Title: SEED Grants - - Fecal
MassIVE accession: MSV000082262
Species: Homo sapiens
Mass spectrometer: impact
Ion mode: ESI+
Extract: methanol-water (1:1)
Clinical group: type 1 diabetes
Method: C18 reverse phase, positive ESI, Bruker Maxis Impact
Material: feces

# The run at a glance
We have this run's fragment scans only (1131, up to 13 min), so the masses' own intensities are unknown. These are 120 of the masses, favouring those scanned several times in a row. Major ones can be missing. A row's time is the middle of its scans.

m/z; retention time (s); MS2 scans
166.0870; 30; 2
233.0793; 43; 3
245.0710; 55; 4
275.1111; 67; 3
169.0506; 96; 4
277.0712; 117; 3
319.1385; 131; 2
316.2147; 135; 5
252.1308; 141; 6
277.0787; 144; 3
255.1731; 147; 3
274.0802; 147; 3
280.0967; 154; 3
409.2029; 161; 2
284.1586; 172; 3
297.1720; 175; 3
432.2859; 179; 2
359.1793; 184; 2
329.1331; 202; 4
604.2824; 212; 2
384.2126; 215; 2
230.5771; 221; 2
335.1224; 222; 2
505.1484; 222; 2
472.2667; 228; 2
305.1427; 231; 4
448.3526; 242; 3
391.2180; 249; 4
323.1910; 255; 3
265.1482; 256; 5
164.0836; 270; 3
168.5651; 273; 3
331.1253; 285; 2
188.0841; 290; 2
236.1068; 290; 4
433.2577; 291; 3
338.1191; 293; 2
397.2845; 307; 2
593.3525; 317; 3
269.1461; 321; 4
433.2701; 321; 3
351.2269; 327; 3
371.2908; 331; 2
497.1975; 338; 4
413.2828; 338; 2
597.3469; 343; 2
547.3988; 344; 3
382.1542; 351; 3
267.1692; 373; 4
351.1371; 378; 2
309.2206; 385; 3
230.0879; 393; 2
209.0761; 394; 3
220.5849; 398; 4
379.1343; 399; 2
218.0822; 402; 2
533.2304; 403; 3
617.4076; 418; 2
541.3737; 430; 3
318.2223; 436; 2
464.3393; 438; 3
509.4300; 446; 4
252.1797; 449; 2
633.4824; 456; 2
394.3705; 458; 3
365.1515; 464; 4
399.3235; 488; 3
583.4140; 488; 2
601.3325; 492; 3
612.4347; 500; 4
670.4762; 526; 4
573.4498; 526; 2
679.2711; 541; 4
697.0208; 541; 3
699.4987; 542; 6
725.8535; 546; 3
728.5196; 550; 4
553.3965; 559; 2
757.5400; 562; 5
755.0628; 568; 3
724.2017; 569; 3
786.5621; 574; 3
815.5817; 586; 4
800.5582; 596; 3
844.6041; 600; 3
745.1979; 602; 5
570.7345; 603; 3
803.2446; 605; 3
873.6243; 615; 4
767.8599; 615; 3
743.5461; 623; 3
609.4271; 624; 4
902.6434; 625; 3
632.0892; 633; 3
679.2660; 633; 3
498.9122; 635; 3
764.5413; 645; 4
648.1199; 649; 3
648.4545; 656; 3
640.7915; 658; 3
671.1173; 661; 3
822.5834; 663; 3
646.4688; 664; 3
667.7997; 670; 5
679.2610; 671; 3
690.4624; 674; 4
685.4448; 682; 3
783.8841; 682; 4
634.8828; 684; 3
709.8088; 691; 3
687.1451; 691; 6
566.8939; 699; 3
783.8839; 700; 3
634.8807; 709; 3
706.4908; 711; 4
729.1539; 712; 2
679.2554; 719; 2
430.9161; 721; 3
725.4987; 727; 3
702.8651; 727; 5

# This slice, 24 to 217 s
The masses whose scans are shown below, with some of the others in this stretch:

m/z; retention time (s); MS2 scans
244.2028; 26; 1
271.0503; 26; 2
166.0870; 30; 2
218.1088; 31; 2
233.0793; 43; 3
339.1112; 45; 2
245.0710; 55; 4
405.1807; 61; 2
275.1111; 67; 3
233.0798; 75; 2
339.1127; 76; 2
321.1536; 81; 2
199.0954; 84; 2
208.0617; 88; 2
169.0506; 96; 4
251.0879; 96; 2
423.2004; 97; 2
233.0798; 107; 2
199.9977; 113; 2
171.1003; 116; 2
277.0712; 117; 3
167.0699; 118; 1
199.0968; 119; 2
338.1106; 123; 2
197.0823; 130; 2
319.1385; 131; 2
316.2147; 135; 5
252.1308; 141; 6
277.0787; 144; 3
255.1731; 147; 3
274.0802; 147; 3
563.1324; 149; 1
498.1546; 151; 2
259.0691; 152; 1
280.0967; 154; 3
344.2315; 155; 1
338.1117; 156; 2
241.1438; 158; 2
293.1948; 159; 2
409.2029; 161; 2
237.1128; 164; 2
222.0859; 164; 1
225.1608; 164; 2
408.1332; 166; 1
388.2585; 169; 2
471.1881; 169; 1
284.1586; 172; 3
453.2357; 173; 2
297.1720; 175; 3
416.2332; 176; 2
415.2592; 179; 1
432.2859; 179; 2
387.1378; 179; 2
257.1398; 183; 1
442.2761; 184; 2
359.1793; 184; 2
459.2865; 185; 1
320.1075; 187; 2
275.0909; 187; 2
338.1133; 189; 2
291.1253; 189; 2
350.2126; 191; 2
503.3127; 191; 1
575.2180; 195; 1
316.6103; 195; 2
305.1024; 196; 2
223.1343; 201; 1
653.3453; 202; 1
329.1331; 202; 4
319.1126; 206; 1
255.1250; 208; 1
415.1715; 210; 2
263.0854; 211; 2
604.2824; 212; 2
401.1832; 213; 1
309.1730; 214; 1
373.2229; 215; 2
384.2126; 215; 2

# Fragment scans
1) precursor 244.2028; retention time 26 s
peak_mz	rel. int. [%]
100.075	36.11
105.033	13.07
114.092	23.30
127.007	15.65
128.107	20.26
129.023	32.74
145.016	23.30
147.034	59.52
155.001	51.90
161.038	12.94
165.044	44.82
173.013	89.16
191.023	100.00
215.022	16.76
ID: Composition C12H26N3O2+; not identified further. This scan alone may not settle the call. Much of the strong signal is not assigned to this ion.

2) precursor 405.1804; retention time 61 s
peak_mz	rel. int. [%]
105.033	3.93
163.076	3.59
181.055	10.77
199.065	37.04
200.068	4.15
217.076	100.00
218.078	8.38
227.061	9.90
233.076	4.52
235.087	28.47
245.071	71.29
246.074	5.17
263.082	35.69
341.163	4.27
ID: Candidate ion formulas, none certain: C19H25N4O6+ 0.12.

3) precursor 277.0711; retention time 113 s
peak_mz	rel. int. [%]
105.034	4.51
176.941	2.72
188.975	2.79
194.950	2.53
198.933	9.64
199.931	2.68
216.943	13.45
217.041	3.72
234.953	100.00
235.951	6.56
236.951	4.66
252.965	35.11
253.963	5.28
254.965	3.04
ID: Reads as inorganic or metal-containing ion.

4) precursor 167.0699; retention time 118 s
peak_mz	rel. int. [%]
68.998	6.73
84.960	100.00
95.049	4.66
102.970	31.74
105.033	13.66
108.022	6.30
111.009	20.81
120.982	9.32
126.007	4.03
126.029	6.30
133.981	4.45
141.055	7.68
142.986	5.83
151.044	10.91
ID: Ion formula probably C9H11O3+. This scan alone may not settle the call. Much of the strong signal is not assigned to this ion.

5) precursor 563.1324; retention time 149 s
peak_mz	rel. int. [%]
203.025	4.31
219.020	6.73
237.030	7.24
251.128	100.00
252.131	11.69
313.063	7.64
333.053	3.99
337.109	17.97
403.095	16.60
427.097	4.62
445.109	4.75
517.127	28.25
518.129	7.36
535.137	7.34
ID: Candidate ion formulas, none certain: C28H23N2O11+ 0.15; C26H28O12P+ 0.13. Mass differences fit CH2O2 to 517.127.

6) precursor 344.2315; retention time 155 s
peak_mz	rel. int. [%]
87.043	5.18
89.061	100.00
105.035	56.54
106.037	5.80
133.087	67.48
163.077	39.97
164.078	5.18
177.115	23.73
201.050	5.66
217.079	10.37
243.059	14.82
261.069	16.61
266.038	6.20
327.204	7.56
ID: Composition C14H34NO8+; not identified further. Class: Organooxygen compounds.
Fragment ions: 327.204: C14H31O8+ (loss of NH3); 163.077: C10H11O2+; 133.087: C6H13O3+; 105.035: C7H5O+; 89.061: C4H9O2+; 87.043: C4H7O2+

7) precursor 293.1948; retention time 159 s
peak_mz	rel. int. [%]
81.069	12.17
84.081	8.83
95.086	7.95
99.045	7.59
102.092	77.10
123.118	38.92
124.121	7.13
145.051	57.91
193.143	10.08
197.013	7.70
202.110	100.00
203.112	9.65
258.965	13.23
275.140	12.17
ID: Fragments with one fitting formula: 123.118 C9H15+, 84.081 C5H10N+.

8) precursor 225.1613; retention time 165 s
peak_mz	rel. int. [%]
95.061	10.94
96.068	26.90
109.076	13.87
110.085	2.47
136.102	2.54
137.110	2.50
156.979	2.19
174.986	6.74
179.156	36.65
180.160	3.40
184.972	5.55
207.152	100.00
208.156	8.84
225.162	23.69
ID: C12H21N2O2+; most likely C12H20N2O2 as [M+H]+. No structure assigned. Class: Fatty Acyls.
Fragment ions: 225.162: C12H21N2O2+ precursor; 207.152: C12H19N2O+ (loss of H2O); 179.156: C11H19N2+ (loss of CH2O2); 109.076: C6H9N2+; 95.061: C5H7N2+
Structure candidates for C12H20N2O2 [M+H]+, most likely first: 8-(1-methylimidazol-2-yl)octanoic acid, Cn1ccnc1CCCCCCCC(=O)O: 0.50; not listed: 0.50

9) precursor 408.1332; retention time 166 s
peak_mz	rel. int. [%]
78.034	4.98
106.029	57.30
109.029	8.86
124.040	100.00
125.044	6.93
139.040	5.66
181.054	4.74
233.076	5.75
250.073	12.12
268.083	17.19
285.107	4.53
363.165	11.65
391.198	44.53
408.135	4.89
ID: C19H22NO9+; most likely C19H21NO9 as [M+H]+. No structure assigned. Class: Organooxygen compounds.
Fragment ions: 268.083: C12H14NO6+; 250.073: C12H12NO5+; 139.040: C7H7O3+; 124.040: C6H6NO2+; 109.029: C6H5O2+; 106.029: C6H4NO+; 78.034: C5H4N+

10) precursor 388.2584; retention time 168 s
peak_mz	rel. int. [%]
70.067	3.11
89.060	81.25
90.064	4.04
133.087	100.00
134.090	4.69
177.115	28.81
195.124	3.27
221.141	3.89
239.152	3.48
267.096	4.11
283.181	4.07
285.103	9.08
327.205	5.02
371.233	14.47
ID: Composition C16H38NO9+; not identified further.
Fragment ions: 371.233: C16H35O9+ (loss of NH3); 327.205: C14H31O8+ (loss of C2H7NO); 133.087: C6H13O3+; 89.060: C4H9O2+

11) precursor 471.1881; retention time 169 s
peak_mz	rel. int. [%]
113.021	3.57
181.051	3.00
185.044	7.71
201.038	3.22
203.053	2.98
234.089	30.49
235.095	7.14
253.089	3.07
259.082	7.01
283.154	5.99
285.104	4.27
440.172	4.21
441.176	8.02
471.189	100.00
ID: C20H32NaO11+; most likely C20H32O11 as [M+Na]+. No structure assigned.
Fragment ions: 441.176: C19H30NaO10+ (loss of CH2O); 253.089: C16H13O3+; 181.051: C9H9O4+; 113.021: C3H6NaO3+
Structure candidates for C20H32O11 [M+Na]+, most likely first: COc1cc(CCCO)cc(OC)c1OC(CO)COC1OC(CO)C(O)C(O)C1O (in silico): 0.16; COc1cc(OC(CO)COC2OC(CO)C(O)C(O)C2O)c(OC)cc1CCCO: 0.08; not listed: 0.76

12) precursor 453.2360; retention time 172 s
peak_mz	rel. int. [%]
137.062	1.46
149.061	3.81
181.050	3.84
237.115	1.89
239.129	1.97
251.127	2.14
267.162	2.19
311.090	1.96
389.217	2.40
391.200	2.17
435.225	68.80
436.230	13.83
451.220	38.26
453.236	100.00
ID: Candidate ion formulas, none certain: C21H33N4O7+ 0.32. Mass differences fit H2O to 435.225.

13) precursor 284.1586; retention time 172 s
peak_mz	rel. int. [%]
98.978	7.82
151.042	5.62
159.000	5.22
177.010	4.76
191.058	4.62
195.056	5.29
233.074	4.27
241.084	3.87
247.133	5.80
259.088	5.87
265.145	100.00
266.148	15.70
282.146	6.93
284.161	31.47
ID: Candidate ion formulas, none certain: C13H22N3O4+ 0.38.

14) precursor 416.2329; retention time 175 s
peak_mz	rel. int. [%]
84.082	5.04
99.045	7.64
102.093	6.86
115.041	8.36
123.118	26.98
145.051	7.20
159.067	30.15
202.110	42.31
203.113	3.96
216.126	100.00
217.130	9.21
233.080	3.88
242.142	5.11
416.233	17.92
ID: C20H34NO8+; most likely C20H33NO8 as [M+H]+. No structure assigned. Much of the strong signal is not assigned to this ion.

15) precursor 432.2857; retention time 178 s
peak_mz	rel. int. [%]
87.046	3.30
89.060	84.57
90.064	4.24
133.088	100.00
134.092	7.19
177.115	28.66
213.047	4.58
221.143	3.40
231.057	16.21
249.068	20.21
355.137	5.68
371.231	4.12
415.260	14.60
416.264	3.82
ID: Composition C18H42NO10+; not identified further.
Fragment ions: 371.231: C16H35O9+ (loss of C2H7NO); 133.088: C6H13O3+; 89.060: C4H9O2+

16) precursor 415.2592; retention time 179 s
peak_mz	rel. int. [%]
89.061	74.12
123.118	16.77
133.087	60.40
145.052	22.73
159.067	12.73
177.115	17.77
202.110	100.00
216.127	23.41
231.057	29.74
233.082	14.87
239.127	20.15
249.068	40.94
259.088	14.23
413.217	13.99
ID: Composition C18H39O10+; not identified further. This scan alone may not settle the call. Much of the strong signal is not assigned to this ion.

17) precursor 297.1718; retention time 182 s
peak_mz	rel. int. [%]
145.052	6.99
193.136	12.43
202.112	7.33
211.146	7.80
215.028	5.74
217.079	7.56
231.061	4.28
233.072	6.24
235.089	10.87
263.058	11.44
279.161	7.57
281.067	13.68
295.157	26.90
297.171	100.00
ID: Mass differences fit H2O to 279.161.

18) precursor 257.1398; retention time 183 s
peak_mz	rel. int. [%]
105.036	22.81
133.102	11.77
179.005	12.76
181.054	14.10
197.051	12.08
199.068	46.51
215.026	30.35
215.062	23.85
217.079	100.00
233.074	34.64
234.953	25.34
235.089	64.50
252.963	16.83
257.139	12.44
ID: Unassigned.

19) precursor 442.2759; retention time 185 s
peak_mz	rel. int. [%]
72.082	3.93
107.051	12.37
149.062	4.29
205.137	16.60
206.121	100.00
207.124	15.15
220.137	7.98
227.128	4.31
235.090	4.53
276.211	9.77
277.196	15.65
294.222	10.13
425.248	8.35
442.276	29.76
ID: C25H36N3O4+; most likely C25H35N3O4 as [M+H]+. No structure assigned. Much of the strong signal is not assigned to this ion.

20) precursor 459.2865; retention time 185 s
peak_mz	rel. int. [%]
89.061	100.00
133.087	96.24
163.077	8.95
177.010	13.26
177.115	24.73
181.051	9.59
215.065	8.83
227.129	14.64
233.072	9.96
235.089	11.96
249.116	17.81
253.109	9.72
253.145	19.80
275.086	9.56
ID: Likely decaethylene glycol, OCCOCCOCCOCCOCCOCCOCCOCCOCCOCCO (C20H42O11, [M+H]+). This scan alone may not settle the call.
Fragment ions: 227.129: C12H19O4+; 181.051: C9H9O4+; 163.077: C10H11O2+; 133.087: C6H13O3+ (*CCOCCOCCO); 89.061: C4H9O2+ (*CCOCCO)
Structure candidates for C20H42O11 [M+H]+, most likely first: decaethylene glycol, OCCOCCOCCOCCOCCOCCOCCOCCOCCOCCO: 0.77; not listed: 0.23

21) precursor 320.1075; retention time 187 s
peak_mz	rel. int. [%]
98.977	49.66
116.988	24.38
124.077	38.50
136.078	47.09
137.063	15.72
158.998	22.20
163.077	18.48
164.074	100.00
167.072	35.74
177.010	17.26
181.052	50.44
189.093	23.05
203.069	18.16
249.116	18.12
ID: Candidate ion formulas, none certain: C15H18N3O3S+ 0.70. The first would be C15H17N3O3S as [M+H]+. If C15H18N3O3S+: assigned product ions: 137.063 C5H13O2S+, 124.077 C7H10NO+.

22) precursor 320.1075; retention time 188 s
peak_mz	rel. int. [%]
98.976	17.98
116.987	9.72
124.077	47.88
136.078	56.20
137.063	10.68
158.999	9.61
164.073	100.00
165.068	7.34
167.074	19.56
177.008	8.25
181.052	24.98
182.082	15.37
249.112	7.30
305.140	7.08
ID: Candidate ion formulas, none certain: C15H18N3O3S+ 0.66. The first would be C15H17N3O3S as [M+H]+. If C15H18N3O3S+: assigned ions: 182.082 C9H12NO3+, 137.063 C5H13O2S+, 124.077 C7H10NO+.

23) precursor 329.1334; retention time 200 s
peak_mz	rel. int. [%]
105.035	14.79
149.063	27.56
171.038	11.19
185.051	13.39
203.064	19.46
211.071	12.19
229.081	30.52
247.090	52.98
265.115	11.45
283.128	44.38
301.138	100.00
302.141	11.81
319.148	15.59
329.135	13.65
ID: Candidate ion formulas, none certain: C18H21N2O2S+ 0.71. The first would be C18H20N2O2S as [M+H]+. If C18H21N2O2S+: assigned ions: 301.138 C17H21N2OS+, 283.128 C17H19N2S+, 229.081 C13H13N2S+, 203.064 C11H11N2S+, 149.063 C6H13O2S+. Mass differences fit CO to 301.138, CH2O2 to 283.128.

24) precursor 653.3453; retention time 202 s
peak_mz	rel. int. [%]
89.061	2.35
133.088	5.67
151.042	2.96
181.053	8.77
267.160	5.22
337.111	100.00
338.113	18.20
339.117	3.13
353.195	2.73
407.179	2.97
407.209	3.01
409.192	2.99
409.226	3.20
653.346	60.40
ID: Unknown.

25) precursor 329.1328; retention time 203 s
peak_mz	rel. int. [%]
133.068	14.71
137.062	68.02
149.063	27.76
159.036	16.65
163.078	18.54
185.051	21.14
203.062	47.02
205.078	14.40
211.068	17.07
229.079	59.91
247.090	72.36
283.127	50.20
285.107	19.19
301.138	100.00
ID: Candidate ion formulas, none certain: C18H21N2O2S+ 0.50; C18H18FN2O3+ 0.49. The first would be C18H20N2O2S as [M+H]+. If C18H21N2O2S+: assigned product ions: 301.138 C17H21N2OS+, 285.107 C16H17N2OS+, 283.127 C17H19N2S+, 247.090 C13H15N2OS+, 203.062 C11H11N2S+, 163.078 C7H15O2S+, 149.063 C6H13O2S+, 137.062 C5H13O2S+, 133.068 C6H13OS+. Mass differences fit CO to 301.138, CH2O2 to 283.127.

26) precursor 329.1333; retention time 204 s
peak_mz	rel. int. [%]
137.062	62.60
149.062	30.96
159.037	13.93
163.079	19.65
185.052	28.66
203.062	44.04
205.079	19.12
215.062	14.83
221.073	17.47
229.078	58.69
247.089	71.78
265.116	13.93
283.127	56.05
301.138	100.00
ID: Candidate ion formulas, none certain: C18H21N2O2S+ 0.73. The first would be C18H20N2O2S as [M+H]+. If C18H21N2O2S+: fragments: 301.138 C17H21N2OS+, 283.127 C17H19N2S+, 203.062 C11H11N2S+, 163.079 C7H15O2S+, 149.062 C6H13O2S+. Mass differences fit CO to 301.138, CH2O2 to 283.127.

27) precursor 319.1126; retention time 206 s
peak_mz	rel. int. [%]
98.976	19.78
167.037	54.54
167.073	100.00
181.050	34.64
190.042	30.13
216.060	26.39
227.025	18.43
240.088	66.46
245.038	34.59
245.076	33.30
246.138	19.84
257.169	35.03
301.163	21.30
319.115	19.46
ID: Candidate ion formulas, none certain: C16H19N2O3S+ 0.49.

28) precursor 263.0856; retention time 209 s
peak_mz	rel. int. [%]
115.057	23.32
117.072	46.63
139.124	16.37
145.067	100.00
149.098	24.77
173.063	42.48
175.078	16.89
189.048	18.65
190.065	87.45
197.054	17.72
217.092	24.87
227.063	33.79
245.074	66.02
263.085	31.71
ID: Mass differences fit H2O to 245.074, 2 H2O to 227.063.

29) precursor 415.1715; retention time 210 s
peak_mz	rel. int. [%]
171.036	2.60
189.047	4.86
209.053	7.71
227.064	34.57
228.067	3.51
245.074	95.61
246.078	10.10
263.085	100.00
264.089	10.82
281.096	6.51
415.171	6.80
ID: Candidate ion formulas, none certain: C22H27N2O4S+ 0.16.

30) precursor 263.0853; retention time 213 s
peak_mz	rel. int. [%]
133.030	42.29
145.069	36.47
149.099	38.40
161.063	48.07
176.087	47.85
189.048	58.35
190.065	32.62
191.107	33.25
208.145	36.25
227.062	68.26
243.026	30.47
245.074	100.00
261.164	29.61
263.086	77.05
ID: Mass differences fit H2O to 245.074, 2 H2O to 227.062.

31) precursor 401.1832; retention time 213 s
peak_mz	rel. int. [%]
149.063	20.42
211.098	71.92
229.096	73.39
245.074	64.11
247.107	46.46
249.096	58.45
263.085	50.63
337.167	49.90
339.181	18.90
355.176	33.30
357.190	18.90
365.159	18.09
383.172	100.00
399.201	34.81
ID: Mass differences fit H2O to 383.172, 2 H2O to 365.159, CH2O2 to 355.176, CH2O2 + H2O to 337.167.

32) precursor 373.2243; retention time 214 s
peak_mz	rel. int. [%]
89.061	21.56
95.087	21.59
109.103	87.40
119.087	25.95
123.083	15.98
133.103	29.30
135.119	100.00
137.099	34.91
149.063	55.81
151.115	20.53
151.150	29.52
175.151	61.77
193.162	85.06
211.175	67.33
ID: Composition C19H33O7+; not identified further. This scan alone may not settle the call.

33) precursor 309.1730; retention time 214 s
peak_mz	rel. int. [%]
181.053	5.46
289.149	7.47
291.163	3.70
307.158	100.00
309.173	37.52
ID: Candidate ion formulas, none certain: C14H29O5S+ 0.73; C17H26ClN2O+ 0.14; C18H21N4O+ 0.11. The first would be C14H28O5S as [M+H]+.

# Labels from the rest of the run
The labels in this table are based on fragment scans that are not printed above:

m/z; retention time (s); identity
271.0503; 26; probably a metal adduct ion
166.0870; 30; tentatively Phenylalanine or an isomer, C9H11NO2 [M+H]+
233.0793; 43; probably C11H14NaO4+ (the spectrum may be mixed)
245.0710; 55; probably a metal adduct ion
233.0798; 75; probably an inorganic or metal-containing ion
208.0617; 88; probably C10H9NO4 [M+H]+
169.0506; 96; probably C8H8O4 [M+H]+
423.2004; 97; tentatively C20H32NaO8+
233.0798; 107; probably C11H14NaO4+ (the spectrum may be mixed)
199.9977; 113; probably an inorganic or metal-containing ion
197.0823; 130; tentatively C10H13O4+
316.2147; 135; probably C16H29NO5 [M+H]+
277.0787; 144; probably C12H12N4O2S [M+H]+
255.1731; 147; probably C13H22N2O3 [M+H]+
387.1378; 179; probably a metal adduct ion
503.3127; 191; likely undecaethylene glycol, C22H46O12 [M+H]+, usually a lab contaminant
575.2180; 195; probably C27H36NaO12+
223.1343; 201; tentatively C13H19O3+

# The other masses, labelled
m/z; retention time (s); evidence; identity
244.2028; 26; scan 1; probably C12H26N3O2+ (the spectrum may be mixed)
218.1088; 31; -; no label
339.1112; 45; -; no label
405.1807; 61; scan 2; no label
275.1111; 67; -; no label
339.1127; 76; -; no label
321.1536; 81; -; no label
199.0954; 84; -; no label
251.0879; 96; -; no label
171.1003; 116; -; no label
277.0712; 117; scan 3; probably an inorganic or metal-containing ion
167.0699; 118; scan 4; tentatively C9H11O3+ (the spectrum may be mixed)
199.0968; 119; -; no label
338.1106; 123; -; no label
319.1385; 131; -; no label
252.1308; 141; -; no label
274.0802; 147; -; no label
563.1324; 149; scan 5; no label
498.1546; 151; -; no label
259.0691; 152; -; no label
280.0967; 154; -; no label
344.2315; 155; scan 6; C14H34NO8+
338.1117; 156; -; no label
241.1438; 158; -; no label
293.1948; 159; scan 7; no label
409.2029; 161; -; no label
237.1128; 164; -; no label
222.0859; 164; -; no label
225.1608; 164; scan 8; probably C12H20N2O2 [M+H]+
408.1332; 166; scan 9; probably C19H21NO9 [M+H]+
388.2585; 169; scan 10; C16H38NO9+
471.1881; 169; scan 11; probably C20H32O11 [M+Na]+
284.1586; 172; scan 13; no label
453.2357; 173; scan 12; no label
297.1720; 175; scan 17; no label
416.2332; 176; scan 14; probably C20H33NO8 [M+H]+ (the spectrum may be mixed)
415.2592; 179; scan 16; probably C18H39O10+ (the spectrum may be mixed)
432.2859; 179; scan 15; C18H42NO10+
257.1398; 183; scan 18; no label
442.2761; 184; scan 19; probably C25H35N3O4 [M+H]+ (the spectrum may be mixed)
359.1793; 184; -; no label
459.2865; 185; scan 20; likely decaethylene glycol, C20H42O11 [M+H]+, usually a lab contaminant
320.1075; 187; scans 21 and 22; no label
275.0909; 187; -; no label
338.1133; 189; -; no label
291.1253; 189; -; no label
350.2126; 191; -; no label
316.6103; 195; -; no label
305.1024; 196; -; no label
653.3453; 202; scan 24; no label
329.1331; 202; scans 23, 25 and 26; no label
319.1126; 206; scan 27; no label
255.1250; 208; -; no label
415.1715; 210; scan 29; no label
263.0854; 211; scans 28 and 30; no label
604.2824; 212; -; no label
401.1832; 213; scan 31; no label
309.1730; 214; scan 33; no label
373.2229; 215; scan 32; probably C19H33O7+
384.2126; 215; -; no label